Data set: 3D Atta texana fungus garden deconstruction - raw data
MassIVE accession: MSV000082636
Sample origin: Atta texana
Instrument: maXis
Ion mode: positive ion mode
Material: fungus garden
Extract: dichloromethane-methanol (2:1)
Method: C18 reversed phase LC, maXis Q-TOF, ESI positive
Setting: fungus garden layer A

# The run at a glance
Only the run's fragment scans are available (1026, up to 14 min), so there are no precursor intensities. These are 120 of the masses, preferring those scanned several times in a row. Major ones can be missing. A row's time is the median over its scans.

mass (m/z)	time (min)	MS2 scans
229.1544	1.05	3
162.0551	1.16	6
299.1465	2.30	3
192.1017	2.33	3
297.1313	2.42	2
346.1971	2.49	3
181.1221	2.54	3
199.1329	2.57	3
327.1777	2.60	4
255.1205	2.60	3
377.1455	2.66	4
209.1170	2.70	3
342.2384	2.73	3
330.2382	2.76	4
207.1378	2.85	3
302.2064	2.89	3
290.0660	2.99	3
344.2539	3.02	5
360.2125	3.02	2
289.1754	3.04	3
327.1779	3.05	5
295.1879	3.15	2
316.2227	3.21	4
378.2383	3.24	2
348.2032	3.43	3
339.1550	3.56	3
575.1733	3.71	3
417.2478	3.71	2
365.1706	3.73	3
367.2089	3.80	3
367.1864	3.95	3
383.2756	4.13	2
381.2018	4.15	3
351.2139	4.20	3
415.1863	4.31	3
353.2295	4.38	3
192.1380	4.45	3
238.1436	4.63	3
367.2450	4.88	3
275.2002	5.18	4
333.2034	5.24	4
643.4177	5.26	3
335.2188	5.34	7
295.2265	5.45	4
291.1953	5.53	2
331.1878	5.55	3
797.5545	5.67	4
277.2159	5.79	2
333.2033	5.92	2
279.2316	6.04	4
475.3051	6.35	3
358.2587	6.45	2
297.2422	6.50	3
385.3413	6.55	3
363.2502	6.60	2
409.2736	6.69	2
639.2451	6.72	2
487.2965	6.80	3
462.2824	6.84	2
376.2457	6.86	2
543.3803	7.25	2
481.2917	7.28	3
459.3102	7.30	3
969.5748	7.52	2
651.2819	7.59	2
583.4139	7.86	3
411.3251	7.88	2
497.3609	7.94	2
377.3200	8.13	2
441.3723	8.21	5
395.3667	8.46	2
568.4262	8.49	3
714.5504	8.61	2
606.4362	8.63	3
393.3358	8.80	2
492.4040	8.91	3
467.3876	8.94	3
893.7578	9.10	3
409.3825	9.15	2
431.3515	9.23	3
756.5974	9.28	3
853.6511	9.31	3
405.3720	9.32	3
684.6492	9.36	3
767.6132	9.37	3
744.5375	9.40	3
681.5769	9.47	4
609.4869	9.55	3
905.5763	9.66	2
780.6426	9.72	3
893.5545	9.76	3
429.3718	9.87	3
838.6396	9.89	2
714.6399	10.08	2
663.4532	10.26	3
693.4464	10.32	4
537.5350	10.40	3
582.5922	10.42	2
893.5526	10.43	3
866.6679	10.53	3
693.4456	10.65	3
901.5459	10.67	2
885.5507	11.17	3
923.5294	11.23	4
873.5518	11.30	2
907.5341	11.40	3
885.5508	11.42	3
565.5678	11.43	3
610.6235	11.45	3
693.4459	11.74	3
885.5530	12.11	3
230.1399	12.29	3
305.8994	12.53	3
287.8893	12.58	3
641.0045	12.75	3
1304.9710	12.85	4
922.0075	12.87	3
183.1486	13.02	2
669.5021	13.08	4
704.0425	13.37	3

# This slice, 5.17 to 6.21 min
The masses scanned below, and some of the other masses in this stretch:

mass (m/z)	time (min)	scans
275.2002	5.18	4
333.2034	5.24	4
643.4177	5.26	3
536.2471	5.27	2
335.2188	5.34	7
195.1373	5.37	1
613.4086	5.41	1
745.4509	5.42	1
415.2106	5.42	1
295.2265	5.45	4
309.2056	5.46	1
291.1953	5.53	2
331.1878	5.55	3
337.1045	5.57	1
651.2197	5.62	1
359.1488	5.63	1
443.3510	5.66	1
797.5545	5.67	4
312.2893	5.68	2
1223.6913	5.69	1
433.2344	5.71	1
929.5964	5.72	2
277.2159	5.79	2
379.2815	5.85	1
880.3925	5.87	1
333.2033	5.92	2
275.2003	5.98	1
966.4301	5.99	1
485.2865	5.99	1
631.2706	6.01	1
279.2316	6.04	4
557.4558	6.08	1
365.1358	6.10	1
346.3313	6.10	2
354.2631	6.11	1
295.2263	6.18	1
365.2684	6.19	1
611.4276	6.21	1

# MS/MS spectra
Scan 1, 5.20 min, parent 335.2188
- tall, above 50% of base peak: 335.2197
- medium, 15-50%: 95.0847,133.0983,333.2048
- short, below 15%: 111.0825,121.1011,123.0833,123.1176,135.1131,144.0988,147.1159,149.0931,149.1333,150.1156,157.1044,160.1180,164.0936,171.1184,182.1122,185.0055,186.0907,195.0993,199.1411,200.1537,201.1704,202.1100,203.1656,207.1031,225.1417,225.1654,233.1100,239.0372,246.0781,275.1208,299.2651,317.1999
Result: Ion C18H32NaO4+, likely [M+Na]+ of C18H32O4; structure open.

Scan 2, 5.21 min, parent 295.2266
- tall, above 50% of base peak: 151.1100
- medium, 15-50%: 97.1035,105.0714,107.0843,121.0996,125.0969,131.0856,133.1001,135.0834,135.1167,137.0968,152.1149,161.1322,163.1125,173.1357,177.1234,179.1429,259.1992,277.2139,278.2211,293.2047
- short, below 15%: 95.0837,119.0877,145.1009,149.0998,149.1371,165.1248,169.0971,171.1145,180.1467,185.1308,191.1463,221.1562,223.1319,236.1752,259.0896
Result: Composition C18H31O3+; not identified further. Much of the strong signal is not assigned to this ion.

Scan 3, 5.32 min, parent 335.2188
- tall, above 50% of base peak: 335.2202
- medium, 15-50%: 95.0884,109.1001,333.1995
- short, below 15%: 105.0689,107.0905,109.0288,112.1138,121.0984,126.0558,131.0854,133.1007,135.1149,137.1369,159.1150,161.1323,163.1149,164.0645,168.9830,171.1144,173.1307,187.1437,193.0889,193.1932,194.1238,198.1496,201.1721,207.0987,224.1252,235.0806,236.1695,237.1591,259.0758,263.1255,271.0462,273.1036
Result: Ion C18H32NaO4+, likely [M+Na]+ of C18H32O4; structure open.

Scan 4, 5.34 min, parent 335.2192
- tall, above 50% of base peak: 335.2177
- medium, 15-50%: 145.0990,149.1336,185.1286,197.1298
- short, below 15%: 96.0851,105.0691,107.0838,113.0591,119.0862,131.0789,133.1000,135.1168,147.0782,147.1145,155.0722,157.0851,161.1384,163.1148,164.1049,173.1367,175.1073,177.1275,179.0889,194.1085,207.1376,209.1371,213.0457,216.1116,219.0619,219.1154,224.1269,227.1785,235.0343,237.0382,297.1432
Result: Best ion formula, uncertain: C18H32NaO4+. This scan alone may not settle the call.

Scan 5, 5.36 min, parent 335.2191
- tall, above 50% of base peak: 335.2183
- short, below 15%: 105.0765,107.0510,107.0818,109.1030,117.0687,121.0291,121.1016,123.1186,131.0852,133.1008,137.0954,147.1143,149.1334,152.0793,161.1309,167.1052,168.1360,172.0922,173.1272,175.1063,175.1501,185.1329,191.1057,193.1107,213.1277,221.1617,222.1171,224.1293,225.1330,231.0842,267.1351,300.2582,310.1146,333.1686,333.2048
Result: Best ion formula, uncertain: C18H32NaO4+. This scan alone may not settle the call.

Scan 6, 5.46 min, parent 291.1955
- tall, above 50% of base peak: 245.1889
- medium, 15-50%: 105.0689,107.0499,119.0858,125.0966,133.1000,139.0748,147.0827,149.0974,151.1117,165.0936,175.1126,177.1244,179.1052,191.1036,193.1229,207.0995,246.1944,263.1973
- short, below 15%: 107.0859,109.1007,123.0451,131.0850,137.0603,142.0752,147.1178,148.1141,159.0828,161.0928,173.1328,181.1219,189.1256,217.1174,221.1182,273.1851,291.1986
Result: Composition C18H27O3+; not identified further. This scan alone may not settle the call.
Peak assignments:
  m/z 291.1986 C18H27O3+ precursor
  m/z 273.1851 C18H25O2+ loss of H2O
  m/z 245.1889 C17H25O+ loss of CH2O2
  m/z 193.1229 C12H17O2+ loss of C6H10O
  m/z 181.1219 C11H17O2+
  m/z 175.1126 C12H15O+
  m/z 173.1328 C13H17+
  m/z 151.1117 C10H15O+
  m/z 139.0748 C8H11O2+
  m/z 137.0603 C8H9O2+
  m/z 131.0850 C10H11+
  m/z 125.0966 C8H13O+
  m/z 119.0858 C9H11+
  m/z 109.1007 C8H13+
  m/z 107.0859 C8H11+
  m/z 107.0499 C7H7O+
  m/z 105.0689 C8H9+

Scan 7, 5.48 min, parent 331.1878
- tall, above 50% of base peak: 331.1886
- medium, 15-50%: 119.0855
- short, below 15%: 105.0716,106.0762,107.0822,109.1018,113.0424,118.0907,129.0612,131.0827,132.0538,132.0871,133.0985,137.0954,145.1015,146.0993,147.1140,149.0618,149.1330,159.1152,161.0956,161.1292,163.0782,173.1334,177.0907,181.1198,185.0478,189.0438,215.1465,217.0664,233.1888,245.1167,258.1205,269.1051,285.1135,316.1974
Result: Best ion formula, uncertain: C18H28NaO4+.

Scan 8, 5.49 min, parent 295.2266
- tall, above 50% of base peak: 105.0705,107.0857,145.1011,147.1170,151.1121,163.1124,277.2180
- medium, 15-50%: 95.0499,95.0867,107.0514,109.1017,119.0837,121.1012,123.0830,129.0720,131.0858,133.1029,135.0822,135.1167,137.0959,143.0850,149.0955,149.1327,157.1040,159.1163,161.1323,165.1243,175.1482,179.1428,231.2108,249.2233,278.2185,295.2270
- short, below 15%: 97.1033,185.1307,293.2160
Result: Composition C18H31O3+; not identified further.
Peak assignments:
  m/z 295.2270 C18H31O3+ precursor
  m/z 231.2108 C17H27+ loss of CH2O2 + H2O
  m/z 179.1428 C12H19O+
  m/z 175.1482 C13H19+
  m/z 163.1124 C11H15O+
  m/z 161.1323 C12H17+
  m/z 159.1163 C12H15+
  m/z 151.1121 C10H15O+
  m/z 149.1327 C11H17+
  m/z 149.0955 C10H13O+
  m/z 147.1170 C11H15+
  m/z 145.1011 C11H13+
  m/z 143.0850 C11H11+
  m/z 137.0959 C9H13O+
  m/z 135.1167 C10H15+
  m/z 131.0858 C10H11+
  m/z 121.1012 C9H13+
  m/z 109.1017 C8H13+
  m/z 107.0857 C8H11+
  m/z 105.0705 C8H9+
  m/z 95.0499 C6H7O+

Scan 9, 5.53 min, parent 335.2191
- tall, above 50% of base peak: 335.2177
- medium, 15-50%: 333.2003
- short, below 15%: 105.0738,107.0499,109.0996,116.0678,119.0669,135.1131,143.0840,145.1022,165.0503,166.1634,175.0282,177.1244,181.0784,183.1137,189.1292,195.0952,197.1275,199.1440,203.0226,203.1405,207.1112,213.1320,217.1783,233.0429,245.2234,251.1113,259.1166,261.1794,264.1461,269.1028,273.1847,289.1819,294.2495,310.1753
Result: Best ion formula, uncertain: C18H32NaO4+.

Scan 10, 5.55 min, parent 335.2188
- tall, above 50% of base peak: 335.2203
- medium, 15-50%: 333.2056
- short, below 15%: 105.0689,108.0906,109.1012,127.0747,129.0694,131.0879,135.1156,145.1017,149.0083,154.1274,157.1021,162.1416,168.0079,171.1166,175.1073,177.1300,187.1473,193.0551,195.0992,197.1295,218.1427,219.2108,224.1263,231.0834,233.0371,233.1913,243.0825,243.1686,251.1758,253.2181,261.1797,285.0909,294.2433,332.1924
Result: Best ion formula, uncertain: C18H32NaO4+.

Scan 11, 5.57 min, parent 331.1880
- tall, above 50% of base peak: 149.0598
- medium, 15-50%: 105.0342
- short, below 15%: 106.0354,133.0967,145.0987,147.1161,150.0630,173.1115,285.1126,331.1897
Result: Best ion formula, uncertain: C18H28NaO4+. This scan alone may not settle the call.
Peak assignments:
  m/z 331.1897 C18H28NaO4+ precursor
  m/z 149.0598 C9H9O2+
  m/z 105.0342 C7H5O+

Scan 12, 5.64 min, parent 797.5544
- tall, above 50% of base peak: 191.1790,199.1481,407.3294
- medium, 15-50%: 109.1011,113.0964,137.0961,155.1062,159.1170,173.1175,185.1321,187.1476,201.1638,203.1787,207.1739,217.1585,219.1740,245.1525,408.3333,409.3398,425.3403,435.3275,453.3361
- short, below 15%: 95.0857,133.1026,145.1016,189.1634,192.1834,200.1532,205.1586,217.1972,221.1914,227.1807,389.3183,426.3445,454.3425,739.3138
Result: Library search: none. No confident formula. Fragments with one fitting formula: 173.1175 C9H17O3+, 159.1170 C12H15+, 145.1016 C11H13+, 137.0961 C9H13O+, 113.0964 C7H13O+, 109.1011 C8H13+, 95.0857 C7H11+.

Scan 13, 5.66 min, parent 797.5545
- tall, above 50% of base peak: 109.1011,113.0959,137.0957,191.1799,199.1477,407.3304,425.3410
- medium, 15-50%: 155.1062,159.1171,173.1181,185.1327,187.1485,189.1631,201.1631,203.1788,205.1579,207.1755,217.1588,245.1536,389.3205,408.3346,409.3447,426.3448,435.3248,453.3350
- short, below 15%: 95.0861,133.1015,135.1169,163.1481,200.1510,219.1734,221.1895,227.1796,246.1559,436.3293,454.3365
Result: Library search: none. No confident formula. Fragments with one fitting formula: 163.1481 C12H19+, 159.1171 C12H15+, 135.1169 C10H15+, 109.1011 C8H13+, 95.0861 C7H11+.

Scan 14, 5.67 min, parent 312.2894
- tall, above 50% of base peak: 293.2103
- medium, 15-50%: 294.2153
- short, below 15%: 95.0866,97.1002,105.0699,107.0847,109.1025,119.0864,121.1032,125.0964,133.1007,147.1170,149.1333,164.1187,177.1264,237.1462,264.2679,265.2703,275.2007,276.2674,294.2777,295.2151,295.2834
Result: Composition C19H38NO2+; not identified further. Much of the strong signal is not assigned to this ion.

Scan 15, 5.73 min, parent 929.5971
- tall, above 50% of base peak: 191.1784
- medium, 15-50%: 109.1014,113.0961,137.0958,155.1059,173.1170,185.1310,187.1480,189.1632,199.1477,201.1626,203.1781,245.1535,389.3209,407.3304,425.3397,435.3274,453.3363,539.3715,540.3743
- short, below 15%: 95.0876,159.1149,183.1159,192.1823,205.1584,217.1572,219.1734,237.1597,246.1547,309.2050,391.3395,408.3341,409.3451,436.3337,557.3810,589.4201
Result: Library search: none. No confident formula. Fragments with one fitting formula: 113.0961 C7H13O+, 109.1014 C8H13+.

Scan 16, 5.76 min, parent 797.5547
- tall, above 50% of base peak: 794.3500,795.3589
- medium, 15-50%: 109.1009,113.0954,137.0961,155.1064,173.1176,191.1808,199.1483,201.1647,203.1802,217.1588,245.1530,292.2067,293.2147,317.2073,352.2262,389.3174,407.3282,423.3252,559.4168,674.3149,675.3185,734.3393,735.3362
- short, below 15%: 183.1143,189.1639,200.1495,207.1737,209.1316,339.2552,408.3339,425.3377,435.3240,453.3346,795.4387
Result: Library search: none. No confident formula. Fragments with one fitting formula: 173.1176 C9H17O3+, 137.0961 C9H13O+, 109.1009 C8H13+.

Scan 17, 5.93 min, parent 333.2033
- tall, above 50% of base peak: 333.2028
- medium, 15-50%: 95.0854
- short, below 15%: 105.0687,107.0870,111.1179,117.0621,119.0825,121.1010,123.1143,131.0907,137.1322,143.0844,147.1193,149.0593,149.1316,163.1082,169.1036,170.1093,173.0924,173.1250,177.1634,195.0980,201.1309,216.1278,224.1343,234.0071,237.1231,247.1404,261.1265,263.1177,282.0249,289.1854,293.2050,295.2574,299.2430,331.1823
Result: Best ion formula, uncertain: C18H30NaO4+.

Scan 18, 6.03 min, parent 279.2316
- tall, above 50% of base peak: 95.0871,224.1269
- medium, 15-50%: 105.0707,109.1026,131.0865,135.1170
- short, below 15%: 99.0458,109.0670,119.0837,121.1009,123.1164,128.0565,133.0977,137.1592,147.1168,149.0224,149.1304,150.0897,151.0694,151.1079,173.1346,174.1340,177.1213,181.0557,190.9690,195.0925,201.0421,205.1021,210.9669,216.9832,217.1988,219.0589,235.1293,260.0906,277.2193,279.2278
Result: Composition C18H31O2+; not identified further. Much of the strong signal is not assigned to this ion.

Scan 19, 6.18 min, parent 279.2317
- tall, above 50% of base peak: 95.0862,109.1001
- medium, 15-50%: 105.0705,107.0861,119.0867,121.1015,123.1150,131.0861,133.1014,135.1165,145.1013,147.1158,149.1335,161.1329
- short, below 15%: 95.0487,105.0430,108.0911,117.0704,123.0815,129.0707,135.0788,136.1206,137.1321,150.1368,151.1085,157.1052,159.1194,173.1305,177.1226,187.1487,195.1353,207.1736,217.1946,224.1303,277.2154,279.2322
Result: Tentatively the lipid FA 18:3 (C18H30O2, [M+H]+).
Peak assignments:
  m/z 279.2322 C18H31O2+ precursor
  m/z 217.1946 C16H25+ loss of C2H6O2
  m/z 207.1736 C14H23O+ loss of C4H8O
  m/z 161.1329 C12H17+
  m/z 147.1158 C11H15+
  m/z 145.1013 C11H13+
  m/z 137.1321 C10H17+
  m/z 135.1165 C10H15+
  m/z 131.0861 C10H11+
  m/z 129.0707 C10H9+
  m/z 121.1015 C9H13+
  m/z 117.0704 C9H9+
  m/z 109.1001 C8H13+
  m/z 107.0861 C8H11+
  m/z 105.0705 C8H9+
  m/z 95.0862 C7H11+
  m/z 95.0487 C6H7O+

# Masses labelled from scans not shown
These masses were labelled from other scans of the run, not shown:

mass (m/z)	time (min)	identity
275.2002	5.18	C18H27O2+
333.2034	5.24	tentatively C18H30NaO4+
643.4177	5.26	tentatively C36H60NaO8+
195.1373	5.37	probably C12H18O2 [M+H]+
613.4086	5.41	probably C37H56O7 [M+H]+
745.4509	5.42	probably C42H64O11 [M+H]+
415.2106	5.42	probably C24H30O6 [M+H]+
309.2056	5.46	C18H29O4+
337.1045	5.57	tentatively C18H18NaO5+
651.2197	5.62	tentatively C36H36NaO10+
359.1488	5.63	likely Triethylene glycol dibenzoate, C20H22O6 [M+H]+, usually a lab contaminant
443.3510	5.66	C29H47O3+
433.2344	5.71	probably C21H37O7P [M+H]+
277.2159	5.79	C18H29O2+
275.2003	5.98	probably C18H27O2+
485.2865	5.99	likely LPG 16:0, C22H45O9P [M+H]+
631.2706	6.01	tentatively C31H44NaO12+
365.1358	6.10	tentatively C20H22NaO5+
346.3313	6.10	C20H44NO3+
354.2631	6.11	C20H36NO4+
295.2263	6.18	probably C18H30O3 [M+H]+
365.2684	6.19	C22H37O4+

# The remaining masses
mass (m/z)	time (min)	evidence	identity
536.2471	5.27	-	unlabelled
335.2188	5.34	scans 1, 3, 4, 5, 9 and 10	probably C18H32O4 [M+Na]+
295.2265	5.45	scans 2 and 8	probably C18H31O3+ (the spectrum may be mixed)
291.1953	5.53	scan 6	probably C18H27O3+
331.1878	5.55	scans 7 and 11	tentatively C18H28NaO4+
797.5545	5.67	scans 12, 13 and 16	unlabelled
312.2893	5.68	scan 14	probably C19H38NO2+ (the spectrum may be mixed)
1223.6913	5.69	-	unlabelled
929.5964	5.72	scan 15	unlabelled
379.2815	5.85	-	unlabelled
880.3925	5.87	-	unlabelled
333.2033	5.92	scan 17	tentatively C18H30NaO4+
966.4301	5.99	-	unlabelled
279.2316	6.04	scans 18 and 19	tentatively FA 18:3, C18H30O2 [M+H]+
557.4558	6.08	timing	probably [2M+H]+ of the molecule that gives 279.2316 (tentatively FA 18:3)
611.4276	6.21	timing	probably [2M+Na]+ of the molecule that gives 295.2263 (C18H30O3)

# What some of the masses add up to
- At 6.04 min, 2 masses probably come from one molecule, tentatively FA 18:3 (C18H30O2): 279.2316 [M+H]+ and 557.4558 [2M+H]+.
- At 6.18 min, 2 masses probably come from one molecule, C18H30O3: 295.2263 [M+H]+ and 611.4276 [2M+Na]+.